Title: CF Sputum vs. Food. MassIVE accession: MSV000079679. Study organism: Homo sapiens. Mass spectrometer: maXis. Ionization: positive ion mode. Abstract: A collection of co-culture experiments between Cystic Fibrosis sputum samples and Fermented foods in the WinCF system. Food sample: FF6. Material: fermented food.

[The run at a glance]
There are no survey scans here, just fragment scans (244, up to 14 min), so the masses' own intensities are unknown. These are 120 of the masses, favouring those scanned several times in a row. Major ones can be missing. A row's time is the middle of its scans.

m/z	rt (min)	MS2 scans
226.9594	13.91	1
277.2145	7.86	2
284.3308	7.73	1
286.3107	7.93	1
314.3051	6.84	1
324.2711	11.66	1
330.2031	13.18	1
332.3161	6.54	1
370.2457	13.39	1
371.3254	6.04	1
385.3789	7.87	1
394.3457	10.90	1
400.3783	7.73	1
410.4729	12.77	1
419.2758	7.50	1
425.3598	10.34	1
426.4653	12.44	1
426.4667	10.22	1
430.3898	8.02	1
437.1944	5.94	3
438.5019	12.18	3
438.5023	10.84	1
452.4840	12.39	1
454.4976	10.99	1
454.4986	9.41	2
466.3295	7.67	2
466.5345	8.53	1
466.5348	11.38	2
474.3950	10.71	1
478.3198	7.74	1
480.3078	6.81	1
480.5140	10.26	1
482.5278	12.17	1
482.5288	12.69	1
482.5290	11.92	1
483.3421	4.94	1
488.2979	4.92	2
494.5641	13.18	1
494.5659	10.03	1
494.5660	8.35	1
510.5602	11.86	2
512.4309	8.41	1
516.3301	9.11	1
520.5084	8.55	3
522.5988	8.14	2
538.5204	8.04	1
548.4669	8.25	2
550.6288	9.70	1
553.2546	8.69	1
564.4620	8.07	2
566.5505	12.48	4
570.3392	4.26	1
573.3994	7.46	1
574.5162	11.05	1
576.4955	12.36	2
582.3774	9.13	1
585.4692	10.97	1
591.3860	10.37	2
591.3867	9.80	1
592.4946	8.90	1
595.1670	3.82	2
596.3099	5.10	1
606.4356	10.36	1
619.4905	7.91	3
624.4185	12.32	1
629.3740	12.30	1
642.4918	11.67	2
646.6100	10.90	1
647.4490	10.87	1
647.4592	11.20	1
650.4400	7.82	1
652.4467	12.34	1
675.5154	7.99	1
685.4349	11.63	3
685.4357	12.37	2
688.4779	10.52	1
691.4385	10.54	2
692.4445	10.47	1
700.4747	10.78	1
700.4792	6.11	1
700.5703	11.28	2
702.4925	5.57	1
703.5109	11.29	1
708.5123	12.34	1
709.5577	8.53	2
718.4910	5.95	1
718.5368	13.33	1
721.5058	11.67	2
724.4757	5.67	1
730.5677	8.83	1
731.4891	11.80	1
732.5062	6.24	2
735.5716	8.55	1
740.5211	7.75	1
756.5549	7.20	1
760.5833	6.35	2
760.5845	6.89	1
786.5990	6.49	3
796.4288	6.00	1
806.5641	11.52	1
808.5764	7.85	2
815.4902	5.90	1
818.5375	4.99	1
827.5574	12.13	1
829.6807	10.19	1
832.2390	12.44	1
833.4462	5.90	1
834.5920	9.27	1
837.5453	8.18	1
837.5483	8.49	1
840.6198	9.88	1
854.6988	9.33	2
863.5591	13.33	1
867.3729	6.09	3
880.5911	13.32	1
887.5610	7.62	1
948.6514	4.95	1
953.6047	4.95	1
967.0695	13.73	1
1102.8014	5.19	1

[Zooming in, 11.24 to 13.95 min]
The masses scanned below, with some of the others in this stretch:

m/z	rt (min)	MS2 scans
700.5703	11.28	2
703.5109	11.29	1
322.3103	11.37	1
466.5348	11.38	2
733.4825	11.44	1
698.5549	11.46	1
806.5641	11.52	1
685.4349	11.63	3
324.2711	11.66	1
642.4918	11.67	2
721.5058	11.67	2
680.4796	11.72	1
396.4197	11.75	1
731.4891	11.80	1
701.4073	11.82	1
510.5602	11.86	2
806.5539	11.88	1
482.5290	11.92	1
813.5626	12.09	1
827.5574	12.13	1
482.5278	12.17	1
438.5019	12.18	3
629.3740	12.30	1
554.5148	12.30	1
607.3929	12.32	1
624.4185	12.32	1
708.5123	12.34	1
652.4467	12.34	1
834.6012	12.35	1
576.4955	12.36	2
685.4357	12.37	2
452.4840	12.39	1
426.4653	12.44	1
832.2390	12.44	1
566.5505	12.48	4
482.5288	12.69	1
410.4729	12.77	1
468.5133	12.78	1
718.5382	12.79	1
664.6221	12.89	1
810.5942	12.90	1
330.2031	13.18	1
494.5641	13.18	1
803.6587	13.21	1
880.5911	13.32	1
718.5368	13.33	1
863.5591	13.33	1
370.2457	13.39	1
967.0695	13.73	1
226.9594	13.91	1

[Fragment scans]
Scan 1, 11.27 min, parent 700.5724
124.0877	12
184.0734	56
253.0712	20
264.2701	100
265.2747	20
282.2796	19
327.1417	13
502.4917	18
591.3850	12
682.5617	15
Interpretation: Fragments are those of a hexosylceramide. Mass fits HexCer 18:1;O2/16:0, C40H77NO8, as [M+H]+.
Peaks:
- 253.0712: C12H13O6+
- 264.2701: C18H34N+
- 282.2796: C18H36NO+
- 682.5617: C40H76NO7+ (H2O lost)

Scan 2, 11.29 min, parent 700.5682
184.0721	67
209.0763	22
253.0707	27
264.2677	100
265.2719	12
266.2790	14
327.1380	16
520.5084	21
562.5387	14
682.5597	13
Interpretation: [M+H]+ of HexCer 18:1;O2/16:0, C40H77NO8 (rule-based lipid annotation).
Peaks:
- 253.0707: C12H13O6+
- 264.2677: C18H34N+
- 520.5084: C34H66NO2+ (C6H12O6 lost)
- 682.5597: C40H76NO7+ (H2O lost)

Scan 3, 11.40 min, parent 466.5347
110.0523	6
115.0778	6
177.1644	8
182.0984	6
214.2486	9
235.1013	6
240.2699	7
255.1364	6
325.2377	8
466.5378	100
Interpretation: Best ion formula, uncertain: C32H68N+.

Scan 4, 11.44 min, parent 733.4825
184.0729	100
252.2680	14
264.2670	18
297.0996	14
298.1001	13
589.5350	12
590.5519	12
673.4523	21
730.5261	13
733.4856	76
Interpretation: No formula scored well. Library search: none.

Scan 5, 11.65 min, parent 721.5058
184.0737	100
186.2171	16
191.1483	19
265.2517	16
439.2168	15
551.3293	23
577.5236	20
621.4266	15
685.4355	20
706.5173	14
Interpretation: Best ion formula, uncertain: C44H70N2O4P+. Another ion of the same compound would help confirm this.

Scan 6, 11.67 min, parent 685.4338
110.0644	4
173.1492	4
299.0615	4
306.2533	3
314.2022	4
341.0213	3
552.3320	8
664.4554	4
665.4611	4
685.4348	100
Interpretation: Best ion formula, uncertain: C42H63NaO4P+. Another ion of the same compound would help confirm this.

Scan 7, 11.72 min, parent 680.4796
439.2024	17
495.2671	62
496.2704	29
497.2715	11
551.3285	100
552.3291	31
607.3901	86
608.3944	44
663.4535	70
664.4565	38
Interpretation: Likely Tris(2,4-di-tert-butylphenyl)phosphate, CC(C)(C)c1ccc(OP(=O)(Oc2ccc(C(C)(C)C)cc2C(C)(C)C)Oc2ccc(C(C)(C)C)cc2C(C)(C)C)c(C(C)(C)C)c1 (C42H63O4P, [M+NH4]+). Class: Organic phosphoric acids and derivatives.
Peaks:
- 439.2024: C26H32O4P+
- 495.2671: C30H40O4P+ (C12H27N lost)
- 551.3285: C34H48O4P+ (C8H19N lost)
- 607.3901: C38H56O4P+ (C4H11N lost)
- 663.4535: C42H64O4P+ (NH3 lost)
Chance of each structure for C42H63O4P [M+NH4]+:
- Tris(2,4-di-tert-butylphenyl)phosphate, CC(C)(C)c1ccc(OP(=O)(Oc2ccc(C(C)(C)C)cc2C(C)(C)C)Oc2ccc(C(C)(C)C)cc2C(C)(C)C)c(C(C)(C)C)c1, p=73%
- something else, p=27%

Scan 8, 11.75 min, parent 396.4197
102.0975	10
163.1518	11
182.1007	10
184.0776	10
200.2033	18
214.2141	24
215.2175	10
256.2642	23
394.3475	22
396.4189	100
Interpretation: Best ion formula, uncertain: C26H54NO+. This scan alone may not settle the call.

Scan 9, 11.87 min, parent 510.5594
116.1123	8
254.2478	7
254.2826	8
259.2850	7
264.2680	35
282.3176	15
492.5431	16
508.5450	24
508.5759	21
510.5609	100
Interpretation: Best ion formula, uncertain: C34H72NO+. This scan alone may not settle the call.

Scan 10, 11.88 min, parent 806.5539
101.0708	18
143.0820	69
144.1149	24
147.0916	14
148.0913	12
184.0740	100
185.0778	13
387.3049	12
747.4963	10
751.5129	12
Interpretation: Best ion formula, uncertain: C42H81NO11P+.
Peaks:
- 184.0740: C5H15NO4P+
- 387.3049: C29H39+
- 751.5129: C39H76O11P+ (C3H5N lost)

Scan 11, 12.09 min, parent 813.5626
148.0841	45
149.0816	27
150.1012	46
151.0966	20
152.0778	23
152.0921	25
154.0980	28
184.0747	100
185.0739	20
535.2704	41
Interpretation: No formula scored well. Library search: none.

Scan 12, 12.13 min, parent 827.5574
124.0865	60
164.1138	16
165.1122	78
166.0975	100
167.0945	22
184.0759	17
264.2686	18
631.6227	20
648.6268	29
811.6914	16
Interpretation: Fragments with one fitting formula: 166.0975 C8H12N3O+, 124.0865 C6H10N3+. No formula scored well. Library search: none.

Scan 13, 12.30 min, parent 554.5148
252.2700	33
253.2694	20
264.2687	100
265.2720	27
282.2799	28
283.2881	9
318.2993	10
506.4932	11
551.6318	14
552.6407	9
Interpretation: Probably Cer 34:1;O3, C34H67NO4, as [M+H]+.
Peaks:
- 252.2700: C17H34N+
- 264.2687: C18H34N+
- 282.2799: C18H36NO+
- 318.2993: C18H40NO3+
- 506.4932: C33H64NO2+ (CH4O2 lost)

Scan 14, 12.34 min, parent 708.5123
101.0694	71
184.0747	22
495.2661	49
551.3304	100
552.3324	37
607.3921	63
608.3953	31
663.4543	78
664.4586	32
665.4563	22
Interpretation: Precursor loses C2H7N to 663.4543. No formula scored well. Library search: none.

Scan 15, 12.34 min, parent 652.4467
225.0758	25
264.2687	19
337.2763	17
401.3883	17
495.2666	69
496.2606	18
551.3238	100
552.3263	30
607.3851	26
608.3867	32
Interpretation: No formula scored well. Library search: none.

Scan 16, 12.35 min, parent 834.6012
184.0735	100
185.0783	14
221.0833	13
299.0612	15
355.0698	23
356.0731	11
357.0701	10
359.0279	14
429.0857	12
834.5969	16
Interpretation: PC 40:6, C48H84NO8P, [M+H]+; phosphatidylcholine by its class-specific fragments.
Peaks:
- 184.0735: C5H15NO4P+
- 221.0833: C15H11NO+•
- 834.5969: precursor

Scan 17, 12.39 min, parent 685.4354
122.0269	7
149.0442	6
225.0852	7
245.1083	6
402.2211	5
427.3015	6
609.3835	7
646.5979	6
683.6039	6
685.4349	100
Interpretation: The ion is C42H63NaO4P+. Another ion of the same compound would help confirm this.

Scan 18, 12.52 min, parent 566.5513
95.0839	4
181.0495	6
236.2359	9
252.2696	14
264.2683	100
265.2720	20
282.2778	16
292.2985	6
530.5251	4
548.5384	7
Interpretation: Lipid: Cer 18:1;O2/18:0 (C36H71NO3, [M+H]+).
Peaks:
- 252.2696: C17H34N+
- 264.2683: C18H34N+
- 548.5384: C36H70NO2+ (H2O lost)

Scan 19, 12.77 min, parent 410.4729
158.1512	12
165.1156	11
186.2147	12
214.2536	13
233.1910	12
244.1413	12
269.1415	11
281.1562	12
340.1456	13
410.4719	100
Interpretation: Best ion formula, uncertain: C28H60N+. Much of the strong signal is not assigned to this ion.

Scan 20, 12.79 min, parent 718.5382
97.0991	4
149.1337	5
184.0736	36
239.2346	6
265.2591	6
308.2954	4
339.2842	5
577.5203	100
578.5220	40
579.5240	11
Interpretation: The ion is C39H77NO8P+.
Peaks:
- 184.0736: C5H15NO4P+
- 577.5203: C37H69O4+ (C2H8NO4P lost)

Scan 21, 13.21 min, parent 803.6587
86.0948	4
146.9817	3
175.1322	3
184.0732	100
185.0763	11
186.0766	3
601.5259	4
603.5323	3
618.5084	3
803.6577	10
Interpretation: Best ion formula, uncertain: C45H92N2O7P+.
Peaks:
- 184.0732: C5H15NO4P+
- 803.6577: precursor

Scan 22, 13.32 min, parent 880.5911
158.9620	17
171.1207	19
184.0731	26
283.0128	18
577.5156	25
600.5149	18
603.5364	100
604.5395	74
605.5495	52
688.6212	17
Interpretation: Best ion formula, uncertain: C45H87NO13P+.
Peaks:
- 184.0731: C5H15NO4P+
- 600.5149: C35H71NO4P+
- 603.5364: C39H71O4+
- 605.5495: C39H73O4+

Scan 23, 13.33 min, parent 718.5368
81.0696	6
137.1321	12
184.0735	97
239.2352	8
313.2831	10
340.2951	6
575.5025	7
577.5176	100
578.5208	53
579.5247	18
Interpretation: The ion is C39H77NO8P+. Class: Glycerophospholipids.
Peaks:
- 81.0696: C6H9+
- 137.1321: C10H17+
- 184.0735: C5H15NO4P+
- 575.5025: C37H67O4+
- 577.5176: C37H69O4+ (C2H8NO4P lost)

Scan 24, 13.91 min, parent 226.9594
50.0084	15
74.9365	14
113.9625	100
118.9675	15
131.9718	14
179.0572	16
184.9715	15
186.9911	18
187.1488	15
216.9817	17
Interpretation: Reads as inorganic or metal-containing ion.

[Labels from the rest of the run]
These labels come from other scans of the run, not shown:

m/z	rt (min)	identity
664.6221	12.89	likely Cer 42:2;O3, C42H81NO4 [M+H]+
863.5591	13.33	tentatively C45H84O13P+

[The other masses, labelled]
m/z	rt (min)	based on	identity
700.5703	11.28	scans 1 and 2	HexCer 18:1;O2/16:0, C40H77NO8 [M+H]+
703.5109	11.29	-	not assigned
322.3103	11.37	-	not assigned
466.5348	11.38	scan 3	tentatively C32H68N+
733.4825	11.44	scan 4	not assigned
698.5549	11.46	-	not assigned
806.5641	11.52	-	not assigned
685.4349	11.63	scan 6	tentatively C42H63NaO4P+
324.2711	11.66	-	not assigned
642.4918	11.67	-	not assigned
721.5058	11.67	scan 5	tentatively C44H70N2O4P+
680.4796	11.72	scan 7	likely Tris(2,4-di-tert-butylphenyl)phosphate, C42H63O4P [M+NH4]+, usually a lab contaminant
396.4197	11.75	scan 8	tentatively C26H54NO+
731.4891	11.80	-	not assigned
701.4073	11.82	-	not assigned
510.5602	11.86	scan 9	tentatively C34H72NO+
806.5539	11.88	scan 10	tentatively C42H81NO11P+
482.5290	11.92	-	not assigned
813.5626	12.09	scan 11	not assigned
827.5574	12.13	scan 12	not assigned
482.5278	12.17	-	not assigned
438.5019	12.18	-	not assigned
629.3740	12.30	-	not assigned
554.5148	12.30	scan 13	likely Cer 34:1;O3, C34H67NO4 [M+H]+
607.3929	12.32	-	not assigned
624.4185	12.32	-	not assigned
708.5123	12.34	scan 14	not assigned
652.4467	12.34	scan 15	not assigned
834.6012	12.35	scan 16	PC 40:6, C48H84NO8P [M+H]+
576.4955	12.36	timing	probably [M+Na]+ of the molecule that gives 554.5148 (likely Cer 34:1;O3)
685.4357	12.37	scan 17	probably C42H63NaO4P+
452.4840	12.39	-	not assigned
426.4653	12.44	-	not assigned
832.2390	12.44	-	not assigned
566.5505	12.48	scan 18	Cer 18:1;O2/18:0, C36H71NO3 [M+H]+
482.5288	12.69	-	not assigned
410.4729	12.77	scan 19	tentatively C28H60N+ (the spectrum may be mixed)
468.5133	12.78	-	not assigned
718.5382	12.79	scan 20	C39H77NO8P+
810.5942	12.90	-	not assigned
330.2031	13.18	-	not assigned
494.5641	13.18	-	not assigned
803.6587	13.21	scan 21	tentatively C45H92N2O7P+
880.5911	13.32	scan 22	tentatively C45H87NO13P+
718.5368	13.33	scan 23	C39H77NO8P+
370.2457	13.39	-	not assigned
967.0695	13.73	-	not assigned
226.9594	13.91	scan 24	probably an inorganic or metal-containing ion

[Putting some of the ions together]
- At 12.30 min, 2 masses probably come from one molecule, likely Cer 34:1;O3 (C34H67NO4): 554.5148 [M+H]+ and 576.4955 [M+Na]+.